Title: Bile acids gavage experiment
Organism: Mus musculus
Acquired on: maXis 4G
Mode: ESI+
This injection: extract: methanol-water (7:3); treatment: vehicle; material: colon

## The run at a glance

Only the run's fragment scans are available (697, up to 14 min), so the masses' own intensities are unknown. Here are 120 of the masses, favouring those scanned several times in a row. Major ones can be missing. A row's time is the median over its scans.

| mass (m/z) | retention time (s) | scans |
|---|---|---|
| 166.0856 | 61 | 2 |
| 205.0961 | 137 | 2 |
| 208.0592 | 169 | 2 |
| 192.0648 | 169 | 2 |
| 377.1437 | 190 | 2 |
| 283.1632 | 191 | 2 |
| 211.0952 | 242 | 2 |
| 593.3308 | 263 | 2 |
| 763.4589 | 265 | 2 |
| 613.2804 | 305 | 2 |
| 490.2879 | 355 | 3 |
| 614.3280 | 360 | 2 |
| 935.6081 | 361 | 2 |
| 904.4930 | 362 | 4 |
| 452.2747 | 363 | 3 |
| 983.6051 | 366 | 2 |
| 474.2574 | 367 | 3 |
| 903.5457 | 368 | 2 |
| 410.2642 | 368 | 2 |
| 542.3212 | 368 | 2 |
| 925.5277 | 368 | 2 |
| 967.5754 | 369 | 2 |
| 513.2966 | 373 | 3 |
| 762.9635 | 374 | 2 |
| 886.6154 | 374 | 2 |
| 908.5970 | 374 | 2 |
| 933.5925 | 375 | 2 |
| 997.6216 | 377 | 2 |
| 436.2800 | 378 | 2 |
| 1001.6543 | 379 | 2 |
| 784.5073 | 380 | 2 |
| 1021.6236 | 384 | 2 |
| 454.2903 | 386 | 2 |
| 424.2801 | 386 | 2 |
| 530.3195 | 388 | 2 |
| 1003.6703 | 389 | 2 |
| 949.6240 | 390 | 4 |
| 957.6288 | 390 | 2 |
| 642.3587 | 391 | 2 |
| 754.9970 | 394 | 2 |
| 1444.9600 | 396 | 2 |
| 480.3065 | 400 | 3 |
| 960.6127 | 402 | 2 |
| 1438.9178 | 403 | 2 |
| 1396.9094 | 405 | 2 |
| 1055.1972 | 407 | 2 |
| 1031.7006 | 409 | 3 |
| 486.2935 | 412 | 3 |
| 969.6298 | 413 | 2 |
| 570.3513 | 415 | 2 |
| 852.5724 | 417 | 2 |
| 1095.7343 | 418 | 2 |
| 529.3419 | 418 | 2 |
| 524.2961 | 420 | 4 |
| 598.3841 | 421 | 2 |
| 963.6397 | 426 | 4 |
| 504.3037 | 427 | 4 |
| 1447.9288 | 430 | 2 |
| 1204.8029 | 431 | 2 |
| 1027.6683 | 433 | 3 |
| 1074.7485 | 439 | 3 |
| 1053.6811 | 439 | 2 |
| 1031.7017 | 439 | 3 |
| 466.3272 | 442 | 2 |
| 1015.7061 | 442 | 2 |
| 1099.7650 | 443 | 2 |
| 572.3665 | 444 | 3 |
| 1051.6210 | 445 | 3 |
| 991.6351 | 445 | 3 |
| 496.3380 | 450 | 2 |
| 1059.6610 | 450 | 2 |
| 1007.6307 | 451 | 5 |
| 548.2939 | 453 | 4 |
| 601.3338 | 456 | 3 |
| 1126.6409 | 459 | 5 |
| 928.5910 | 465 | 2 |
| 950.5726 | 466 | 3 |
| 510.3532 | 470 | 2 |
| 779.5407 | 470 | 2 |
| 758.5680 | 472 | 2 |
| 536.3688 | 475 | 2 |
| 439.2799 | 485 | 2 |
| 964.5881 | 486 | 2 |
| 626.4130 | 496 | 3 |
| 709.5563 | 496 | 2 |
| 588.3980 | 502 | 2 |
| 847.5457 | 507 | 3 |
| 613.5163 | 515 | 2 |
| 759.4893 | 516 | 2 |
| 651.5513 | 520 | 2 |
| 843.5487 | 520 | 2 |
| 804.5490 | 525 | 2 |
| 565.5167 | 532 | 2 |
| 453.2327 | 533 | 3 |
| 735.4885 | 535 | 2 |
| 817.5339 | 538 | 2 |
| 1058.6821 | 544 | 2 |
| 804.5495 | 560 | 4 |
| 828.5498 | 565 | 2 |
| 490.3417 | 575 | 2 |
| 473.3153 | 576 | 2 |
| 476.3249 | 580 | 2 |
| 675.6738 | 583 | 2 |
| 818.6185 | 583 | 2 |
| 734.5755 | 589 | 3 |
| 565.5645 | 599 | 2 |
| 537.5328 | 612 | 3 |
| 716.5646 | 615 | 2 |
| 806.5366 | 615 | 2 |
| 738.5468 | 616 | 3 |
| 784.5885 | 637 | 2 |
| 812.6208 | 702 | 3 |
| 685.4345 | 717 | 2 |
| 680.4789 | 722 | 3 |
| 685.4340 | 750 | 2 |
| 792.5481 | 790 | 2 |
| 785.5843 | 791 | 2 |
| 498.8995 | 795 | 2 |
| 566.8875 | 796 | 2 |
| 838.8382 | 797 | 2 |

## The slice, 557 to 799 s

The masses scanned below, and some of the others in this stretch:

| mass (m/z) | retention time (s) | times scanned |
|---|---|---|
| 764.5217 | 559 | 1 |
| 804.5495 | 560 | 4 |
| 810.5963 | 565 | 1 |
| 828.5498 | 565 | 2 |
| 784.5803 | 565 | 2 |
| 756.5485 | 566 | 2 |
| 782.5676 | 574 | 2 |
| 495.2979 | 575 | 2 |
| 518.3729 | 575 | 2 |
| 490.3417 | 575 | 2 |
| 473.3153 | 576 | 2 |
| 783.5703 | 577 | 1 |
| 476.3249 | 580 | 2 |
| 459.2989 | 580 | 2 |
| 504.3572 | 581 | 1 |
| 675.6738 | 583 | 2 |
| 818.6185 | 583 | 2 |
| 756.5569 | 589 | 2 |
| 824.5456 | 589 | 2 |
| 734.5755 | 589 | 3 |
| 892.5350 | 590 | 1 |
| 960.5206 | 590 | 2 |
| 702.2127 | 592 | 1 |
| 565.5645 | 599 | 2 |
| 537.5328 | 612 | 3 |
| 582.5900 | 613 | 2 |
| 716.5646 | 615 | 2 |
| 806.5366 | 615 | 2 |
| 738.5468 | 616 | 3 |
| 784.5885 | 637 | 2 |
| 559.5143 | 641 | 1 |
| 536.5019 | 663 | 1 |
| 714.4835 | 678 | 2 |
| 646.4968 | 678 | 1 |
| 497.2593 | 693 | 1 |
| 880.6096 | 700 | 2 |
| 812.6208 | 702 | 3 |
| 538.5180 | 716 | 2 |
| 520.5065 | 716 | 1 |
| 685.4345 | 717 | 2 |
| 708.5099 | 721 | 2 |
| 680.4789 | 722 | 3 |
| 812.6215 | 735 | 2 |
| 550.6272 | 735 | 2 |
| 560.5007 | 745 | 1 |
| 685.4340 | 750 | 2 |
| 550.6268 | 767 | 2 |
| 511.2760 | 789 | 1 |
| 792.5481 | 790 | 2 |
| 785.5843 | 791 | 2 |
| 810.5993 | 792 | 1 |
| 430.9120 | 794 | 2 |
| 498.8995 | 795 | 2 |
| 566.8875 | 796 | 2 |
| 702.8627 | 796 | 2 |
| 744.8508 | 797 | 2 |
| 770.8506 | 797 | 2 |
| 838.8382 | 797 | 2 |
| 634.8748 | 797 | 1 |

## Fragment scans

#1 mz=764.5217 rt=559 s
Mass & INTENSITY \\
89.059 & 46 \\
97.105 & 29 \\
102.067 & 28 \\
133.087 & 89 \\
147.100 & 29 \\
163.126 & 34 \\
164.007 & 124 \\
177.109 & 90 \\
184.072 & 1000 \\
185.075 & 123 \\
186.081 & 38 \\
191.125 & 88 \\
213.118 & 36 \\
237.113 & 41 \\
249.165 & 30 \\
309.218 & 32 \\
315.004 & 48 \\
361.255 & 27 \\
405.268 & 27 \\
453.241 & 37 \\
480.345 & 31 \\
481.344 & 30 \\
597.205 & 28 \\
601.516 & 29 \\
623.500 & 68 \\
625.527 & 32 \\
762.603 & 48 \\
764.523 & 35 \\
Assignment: Tentative composition C43H75NO8P+. Class: Glycerophospholipids.
Peak assignments:
237.113: C13H17O4+
764.523: precursor

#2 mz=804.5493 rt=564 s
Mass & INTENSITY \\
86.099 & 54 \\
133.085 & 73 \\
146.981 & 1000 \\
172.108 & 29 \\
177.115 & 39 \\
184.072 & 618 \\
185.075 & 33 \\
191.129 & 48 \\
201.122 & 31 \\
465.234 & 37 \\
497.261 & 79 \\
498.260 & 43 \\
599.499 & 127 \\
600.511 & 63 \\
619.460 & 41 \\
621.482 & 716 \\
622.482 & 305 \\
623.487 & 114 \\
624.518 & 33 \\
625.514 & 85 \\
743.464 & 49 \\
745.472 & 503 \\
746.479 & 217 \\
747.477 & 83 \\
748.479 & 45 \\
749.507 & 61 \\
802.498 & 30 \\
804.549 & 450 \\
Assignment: Ion C44H80NNaO8P+, likely [M+Na]+ of C44H80NO8P; structure open. Class: Glycerophospholipids.
Peak assignments:
146.981: C2H5NaO4P+
497.261: C24H43NaO7P+
599.499: C37H68NaO4+

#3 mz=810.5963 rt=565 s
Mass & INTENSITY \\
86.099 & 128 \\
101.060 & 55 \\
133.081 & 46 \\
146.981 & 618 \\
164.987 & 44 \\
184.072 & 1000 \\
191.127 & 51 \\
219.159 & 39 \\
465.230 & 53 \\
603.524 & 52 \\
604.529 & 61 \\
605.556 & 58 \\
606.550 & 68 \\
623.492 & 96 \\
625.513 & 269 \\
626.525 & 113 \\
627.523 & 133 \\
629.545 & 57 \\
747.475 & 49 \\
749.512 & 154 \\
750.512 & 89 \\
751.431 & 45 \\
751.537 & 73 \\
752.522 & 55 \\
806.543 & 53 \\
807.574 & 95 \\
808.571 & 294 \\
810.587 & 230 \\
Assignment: Likely the lipid PC 38:4 (C46H84NO8P, [M+H]+).
Peak assignments:
101.060: C5H9O2+
191.127: C9H19O4+
604.529: C38H70NO4+
625.513: C34H74O7P+
626.525: C37H73NO4P+
752.522: C42H75NO8P+

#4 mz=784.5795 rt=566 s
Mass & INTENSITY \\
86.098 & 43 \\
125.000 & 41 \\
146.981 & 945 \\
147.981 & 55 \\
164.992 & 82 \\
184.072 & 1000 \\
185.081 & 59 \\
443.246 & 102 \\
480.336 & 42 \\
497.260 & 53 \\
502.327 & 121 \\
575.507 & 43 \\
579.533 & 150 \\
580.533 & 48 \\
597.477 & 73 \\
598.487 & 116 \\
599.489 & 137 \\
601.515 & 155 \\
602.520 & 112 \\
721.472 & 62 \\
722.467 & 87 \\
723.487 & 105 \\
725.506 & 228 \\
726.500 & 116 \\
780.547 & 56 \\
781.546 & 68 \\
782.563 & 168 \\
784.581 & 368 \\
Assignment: Lipid PC 36:3 (C44H82NO8P, [M+H]+); chains and positions are not fixed.

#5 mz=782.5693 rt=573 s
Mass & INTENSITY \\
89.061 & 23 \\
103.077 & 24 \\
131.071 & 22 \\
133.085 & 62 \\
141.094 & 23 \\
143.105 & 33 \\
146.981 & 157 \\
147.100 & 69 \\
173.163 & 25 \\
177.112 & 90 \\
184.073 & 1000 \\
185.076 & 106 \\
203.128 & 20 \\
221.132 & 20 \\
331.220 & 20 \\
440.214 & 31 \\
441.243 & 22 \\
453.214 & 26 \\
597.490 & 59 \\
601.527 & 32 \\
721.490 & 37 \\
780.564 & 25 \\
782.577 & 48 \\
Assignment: Tentative composition C44H81NO8P+.

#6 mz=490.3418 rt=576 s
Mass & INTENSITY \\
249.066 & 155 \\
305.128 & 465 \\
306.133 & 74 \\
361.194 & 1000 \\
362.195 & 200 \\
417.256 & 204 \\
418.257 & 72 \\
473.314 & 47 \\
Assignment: Tentative composition C29H49NO3P+. A better scan would help confirm this.
Peak assignments:
249.066: C13H14O3P+
305.128: C17H22O3P+
361.194: C21H30O3P+
417.256: C25H38O3P+
Candidates for C29H45O3P [M+NH4]+, with the chance of each:
bis(2,4-ditert-butylphenyl) methyl phosphite, COP(Oc1ccc(C(C)(C)C)cc1C(C)(C)C)Oc1ccc(C(C)(C)C)cc1C(C)(C)C: 29%
CC(C)(C)c1ccc(OP(C)(=O)Oc2ccc(C(C)(C)C)cc2C(C)(C)C)c(C(C)(C)C)c1: 8%
something else: 63%

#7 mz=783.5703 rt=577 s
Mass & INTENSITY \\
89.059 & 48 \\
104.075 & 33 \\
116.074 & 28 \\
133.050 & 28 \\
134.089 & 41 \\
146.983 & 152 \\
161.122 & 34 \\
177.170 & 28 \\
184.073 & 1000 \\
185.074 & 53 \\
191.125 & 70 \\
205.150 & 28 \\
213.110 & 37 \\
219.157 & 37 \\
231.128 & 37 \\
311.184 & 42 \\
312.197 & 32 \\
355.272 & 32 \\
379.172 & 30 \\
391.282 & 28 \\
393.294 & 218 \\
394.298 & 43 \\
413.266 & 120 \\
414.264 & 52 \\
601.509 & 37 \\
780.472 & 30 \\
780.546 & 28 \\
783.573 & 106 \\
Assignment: Tentatively the lipid PC 36:4 (C44H80NO8P, [M+H]+). The selected precursor is its M+1 isotope peak.

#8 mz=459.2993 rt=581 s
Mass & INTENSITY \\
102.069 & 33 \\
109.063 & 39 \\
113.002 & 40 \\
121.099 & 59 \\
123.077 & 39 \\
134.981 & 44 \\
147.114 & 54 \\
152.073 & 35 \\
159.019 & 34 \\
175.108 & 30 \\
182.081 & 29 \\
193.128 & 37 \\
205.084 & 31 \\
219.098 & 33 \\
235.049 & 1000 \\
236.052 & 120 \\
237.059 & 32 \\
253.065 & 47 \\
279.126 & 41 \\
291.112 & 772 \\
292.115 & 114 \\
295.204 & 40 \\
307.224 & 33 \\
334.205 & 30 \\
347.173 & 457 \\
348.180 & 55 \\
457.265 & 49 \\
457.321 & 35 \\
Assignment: Tentative composition C28H44O3P+. Another ion of the same compound would help confirm this. Some main peaks are unassigned, so the spectrum may be mixed.

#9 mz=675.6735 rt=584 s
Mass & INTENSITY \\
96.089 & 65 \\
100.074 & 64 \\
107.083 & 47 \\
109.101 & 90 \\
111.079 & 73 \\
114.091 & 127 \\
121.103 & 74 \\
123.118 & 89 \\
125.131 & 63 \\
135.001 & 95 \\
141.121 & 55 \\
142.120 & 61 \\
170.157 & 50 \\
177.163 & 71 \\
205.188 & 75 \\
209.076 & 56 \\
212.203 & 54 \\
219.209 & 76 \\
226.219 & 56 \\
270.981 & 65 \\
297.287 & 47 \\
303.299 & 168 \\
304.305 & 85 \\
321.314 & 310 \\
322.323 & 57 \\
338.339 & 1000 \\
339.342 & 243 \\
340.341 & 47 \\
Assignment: Composition C44H87N2O2+; not identified further. A better scan would help confirm this.

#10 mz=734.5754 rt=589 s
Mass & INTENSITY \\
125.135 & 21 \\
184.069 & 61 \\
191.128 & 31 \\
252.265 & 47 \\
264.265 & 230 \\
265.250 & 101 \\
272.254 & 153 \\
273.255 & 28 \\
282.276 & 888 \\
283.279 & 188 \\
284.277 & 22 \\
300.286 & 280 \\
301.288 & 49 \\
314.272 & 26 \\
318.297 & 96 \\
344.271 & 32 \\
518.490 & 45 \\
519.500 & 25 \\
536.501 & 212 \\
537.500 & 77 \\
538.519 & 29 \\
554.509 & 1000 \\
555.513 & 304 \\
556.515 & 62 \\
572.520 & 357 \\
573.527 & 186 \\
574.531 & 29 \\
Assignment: Composition C40H80NO10+; not identified further. A better scan would help confirm this.

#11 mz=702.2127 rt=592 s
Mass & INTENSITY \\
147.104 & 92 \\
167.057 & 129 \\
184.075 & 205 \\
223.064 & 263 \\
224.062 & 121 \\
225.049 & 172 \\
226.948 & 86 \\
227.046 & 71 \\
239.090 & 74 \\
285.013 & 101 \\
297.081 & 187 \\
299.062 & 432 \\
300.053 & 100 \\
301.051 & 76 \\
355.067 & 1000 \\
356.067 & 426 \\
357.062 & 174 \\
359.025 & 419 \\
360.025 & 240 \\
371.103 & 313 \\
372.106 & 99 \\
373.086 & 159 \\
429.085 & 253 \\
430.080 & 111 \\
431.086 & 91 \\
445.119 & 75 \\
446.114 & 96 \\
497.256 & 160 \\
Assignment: Reads as siloxane background ion.

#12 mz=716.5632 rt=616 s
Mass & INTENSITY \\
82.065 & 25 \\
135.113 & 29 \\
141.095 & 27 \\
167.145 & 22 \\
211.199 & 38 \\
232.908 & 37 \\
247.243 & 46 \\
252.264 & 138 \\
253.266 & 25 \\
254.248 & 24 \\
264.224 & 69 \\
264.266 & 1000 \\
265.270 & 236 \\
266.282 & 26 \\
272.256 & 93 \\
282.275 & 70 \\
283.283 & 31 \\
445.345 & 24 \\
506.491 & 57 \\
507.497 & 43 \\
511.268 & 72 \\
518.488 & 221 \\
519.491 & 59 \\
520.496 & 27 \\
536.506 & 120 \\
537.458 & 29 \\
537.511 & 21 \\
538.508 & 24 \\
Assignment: Composition C40H78NO9+; not identified further. A better scan would help confirm this.

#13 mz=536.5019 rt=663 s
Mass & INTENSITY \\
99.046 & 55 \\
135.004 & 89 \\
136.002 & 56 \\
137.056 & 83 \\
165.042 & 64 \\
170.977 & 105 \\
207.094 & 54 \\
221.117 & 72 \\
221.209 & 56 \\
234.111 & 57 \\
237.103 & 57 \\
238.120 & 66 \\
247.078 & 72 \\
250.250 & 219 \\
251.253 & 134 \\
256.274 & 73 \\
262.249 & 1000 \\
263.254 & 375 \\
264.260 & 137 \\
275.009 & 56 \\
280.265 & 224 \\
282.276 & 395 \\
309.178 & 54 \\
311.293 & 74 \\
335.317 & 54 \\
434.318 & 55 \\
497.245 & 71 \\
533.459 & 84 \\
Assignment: Tentative composition C34H66NO3+. A better scan would help confirm this. Some main peaks are unassigned, so the spectrum may be mixed.

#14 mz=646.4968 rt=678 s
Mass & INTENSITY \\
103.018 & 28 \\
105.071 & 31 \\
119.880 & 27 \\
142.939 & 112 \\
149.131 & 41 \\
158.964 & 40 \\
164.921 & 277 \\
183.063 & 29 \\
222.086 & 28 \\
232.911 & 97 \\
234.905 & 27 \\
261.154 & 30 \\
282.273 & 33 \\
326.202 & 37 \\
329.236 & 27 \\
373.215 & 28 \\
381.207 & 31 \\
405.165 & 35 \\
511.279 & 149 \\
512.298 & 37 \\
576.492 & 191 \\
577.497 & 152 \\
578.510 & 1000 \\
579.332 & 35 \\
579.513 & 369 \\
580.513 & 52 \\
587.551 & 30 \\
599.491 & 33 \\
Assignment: Reads as inorganic or metal-containing ion. A better scan would help confirm this.

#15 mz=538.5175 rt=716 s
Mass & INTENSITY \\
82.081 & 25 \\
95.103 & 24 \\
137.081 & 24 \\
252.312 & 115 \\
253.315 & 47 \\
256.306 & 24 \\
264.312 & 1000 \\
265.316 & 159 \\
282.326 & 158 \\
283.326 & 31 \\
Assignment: Composition C34H68NO3+; not identified further. A better scan would help confirm this. Some main peaks are unassigned, so the spectrum may be mixed.

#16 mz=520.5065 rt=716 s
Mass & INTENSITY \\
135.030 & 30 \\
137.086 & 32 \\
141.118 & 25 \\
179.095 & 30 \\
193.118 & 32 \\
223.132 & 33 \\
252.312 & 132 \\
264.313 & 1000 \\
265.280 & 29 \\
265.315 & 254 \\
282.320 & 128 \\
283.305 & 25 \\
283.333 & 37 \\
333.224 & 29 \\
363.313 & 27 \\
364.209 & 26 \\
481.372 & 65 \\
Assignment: Composition C34H66NO2+; not identified further. A better scan would help confirm this. Some main peaks are unassigned, so the spectrum may be mixed.

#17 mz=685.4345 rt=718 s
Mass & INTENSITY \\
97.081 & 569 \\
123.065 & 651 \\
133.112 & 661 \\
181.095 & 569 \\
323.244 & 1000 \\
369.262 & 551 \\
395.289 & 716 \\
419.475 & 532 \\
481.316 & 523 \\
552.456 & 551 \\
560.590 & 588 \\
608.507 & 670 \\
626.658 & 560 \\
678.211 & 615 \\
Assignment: Tentative composition C42H63NaO4P+. Another ion of the same compound would help confirm this.

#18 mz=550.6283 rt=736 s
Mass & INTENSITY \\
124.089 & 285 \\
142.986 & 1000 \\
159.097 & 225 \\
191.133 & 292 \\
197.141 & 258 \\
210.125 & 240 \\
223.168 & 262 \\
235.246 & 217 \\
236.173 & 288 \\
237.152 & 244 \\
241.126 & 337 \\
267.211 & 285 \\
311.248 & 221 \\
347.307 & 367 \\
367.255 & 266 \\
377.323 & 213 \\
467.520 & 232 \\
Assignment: Tentative composition C38H80N+. A better scan would help confirm this.

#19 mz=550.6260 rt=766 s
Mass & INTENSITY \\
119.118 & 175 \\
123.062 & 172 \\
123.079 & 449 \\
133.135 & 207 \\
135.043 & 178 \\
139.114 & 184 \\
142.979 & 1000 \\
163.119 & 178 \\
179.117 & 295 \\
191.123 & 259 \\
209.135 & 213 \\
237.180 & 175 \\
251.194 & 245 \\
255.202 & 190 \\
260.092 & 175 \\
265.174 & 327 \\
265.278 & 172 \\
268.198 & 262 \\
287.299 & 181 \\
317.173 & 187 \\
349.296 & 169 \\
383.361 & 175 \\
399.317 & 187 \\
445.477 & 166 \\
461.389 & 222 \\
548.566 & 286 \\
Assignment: Tentative composition C38H80N+.

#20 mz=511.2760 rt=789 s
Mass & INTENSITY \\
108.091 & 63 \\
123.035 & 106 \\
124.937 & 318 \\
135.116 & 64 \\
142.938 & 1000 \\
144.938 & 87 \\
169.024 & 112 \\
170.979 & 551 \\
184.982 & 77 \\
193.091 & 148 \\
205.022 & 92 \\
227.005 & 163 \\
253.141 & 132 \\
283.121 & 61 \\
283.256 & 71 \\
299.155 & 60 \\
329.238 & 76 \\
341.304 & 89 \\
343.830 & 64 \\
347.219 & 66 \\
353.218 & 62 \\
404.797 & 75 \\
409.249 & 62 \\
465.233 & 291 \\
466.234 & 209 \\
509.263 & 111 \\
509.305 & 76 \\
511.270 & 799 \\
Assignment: Small ions: 169.024 C6H5N2O4+, 135.116 C10H15+.

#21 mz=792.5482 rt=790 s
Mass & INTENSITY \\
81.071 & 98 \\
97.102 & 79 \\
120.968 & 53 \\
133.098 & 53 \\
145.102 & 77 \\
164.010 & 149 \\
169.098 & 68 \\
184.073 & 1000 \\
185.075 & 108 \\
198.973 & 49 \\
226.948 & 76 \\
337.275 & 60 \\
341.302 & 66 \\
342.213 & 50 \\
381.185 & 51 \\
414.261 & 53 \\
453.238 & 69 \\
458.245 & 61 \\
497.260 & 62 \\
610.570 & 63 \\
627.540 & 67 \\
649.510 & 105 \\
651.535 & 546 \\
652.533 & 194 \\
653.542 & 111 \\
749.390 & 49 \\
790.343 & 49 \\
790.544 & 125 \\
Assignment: Tentative composition C45H79NO8P+.
Peak assignments:
120.968: C2H2O4P+
145.102: C11H13+
164.010: C4H7NO4P+
169.098: C6H18O3P+
337.275: C21H37O3+
381.185: C27H25O2+
414.261: C18H41NO7P+
453.238: C24H38O6P+
651.535: C43H71O4+

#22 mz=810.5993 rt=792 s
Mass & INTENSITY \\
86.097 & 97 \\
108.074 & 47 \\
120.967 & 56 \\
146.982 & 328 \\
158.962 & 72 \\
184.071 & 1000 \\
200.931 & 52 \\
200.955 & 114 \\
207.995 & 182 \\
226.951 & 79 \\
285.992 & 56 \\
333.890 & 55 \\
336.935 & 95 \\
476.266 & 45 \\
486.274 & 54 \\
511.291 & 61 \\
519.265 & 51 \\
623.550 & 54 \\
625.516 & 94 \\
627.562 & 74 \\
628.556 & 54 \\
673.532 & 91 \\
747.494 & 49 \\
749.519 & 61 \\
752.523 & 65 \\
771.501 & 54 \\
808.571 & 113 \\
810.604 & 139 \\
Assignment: Composition C46H85NO8P+; not identified further.

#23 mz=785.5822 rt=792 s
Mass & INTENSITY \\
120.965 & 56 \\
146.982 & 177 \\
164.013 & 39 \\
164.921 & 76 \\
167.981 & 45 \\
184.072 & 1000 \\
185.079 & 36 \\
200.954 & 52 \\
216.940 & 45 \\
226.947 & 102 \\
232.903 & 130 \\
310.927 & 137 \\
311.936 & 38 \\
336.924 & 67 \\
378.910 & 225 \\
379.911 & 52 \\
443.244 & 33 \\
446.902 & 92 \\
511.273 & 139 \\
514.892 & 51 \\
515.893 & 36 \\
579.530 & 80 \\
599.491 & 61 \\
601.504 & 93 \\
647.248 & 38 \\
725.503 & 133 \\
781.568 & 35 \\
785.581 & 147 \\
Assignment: Tentative composition C44H83NO8P+. The selected precursor is its M+1 isotope peak.

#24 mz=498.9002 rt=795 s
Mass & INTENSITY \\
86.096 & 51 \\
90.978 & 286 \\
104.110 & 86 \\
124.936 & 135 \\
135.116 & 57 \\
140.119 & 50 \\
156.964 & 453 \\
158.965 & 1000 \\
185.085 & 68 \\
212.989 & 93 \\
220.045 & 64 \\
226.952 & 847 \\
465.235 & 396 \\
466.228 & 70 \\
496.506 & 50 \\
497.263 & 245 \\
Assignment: Reads as salt cluster ion.

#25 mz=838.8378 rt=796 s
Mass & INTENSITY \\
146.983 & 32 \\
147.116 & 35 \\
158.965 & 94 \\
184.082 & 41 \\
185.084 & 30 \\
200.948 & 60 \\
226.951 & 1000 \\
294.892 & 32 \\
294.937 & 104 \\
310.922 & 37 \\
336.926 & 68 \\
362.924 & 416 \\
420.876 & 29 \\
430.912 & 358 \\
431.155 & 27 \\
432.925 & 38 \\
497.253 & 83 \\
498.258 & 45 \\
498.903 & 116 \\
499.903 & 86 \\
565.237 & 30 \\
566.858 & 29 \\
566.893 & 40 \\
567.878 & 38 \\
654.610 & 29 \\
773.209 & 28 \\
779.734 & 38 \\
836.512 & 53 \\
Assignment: Reads as salt cluster ion.

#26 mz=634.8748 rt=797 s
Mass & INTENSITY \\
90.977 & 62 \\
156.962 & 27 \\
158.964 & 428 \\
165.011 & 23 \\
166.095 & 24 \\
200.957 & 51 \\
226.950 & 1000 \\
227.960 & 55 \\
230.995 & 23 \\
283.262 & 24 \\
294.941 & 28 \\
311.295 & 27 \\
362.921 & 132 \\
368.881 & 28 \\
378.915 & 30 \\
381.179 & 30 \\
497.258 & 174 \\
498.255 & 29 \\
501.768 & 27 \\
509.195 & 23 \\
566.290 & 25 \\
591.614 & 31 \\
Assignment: Reads as salt cluster ion.

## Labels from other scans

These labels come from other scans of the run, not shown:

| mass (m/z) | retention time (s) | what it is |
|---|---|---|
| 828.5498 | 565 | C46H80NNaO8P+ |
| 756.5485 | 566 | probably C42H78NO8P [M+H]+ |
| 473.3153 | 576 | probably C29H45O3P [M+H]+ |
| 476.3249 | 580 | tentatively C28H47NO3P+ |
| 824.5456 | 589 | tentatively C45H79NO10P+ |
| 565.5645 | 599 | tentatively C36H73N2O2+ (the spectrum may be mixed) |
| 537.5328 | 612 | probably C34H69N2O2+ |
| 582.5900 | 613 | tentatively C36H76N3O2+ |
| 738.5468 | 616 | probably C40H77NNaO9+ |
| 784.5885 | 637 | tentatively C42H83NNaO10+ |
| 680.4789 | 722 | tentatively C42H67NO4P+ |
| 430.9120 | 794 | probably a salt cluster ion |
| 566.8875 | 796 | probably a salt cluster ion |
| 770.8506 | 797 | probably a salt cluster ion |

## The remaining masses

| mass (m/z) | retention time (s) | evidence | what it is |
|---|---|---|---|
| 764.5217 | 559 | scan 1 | tentatively C43H75NO8P+ |
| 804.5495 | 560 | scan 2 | probably C44H80NO8P [M+Na]+ |
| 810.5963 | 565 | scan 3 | likely PC 38:4, C46H84NO8P [M+H]+ |
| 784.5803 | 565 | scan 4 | likely PC 36:3, C44H82NO8P [M+H]+ |
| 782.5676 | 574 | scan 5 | tentatively C44H81NO8P+ |
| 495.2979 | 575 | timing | probably [M+Na]+ of the molecule that gives 473.3153 (C29H45O3P) |
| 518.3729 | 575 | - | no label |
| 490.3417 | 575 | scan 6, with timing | probably [M+NH4]+ of the molecule that gives 473.3153 (C29H45O3P) |
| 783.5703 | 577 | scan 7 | perhaps an isotope peak of C44H81NO8P+ |
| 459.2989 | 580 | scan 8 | tentatively C28H44O3P+ (the spectrum may be mixed) |
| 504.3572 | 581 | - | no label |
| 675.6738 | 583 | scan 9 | probably C44H87N2O2+ |
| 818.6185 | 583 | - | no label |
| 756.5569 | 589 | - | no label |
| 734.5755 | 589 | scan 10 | probably C40H80NO10+ |
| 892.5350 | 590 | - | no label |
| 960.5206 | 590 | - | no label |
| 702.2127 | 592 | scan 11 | probably a siloxane background ion |
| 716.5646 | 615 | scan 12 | probably C40H78NO9+ |
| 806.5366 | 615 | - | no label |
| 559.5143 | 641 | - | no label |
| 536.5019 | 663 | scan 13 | tentatively C34H66NO3+ (the spectrum may be mixed) |
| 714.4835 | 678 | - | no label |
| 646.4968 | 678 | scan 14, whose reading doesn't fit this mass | no label |
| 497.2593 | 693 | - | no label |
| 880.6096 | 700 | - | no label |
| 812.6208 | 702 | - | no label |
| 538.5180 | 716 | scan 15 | probably C34H68NO3+ (the spectrum may be mixed) |
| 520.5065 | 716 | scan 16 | probably C34H66NO2+ (the spectrum may be mixed) |
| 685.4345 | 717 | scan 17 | tentatively C42H63NaO4P+ |
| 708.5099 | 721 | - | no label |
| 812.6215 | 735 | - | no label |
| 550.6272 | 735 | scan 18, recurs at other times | tentatively C38H80N+ (perhaps background, or a peak's tail) |
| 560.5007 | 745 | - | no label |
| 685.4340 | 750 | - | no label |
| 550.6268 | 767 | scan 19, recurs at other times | tentatively C38H80N+ (perhaps background, or a peak's tail) |
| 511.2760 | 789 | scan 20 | no label |
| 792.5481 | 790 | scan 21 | tentatively C45H79NO8P+ |
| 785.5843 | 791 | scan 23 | perhaps an isotope peak of C44H83NO8P+ |
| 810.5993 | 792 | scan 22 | probably C46H85NO8P+ |
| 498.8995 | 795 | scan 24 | probably a salt cluster ion |
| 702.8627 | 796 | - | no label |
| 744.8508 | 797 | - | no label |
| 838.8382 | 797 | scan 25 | probably a salt cluster ion |
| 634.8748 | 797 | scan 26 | probably a salt cluster ion |

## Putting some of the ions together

- At 576 s, 3 masses probably come from one molecule, C29H45O3P: 473.3153 [M+H]+, 495.2979 [M+Na]+ and 490.3417 [M+NH4]+.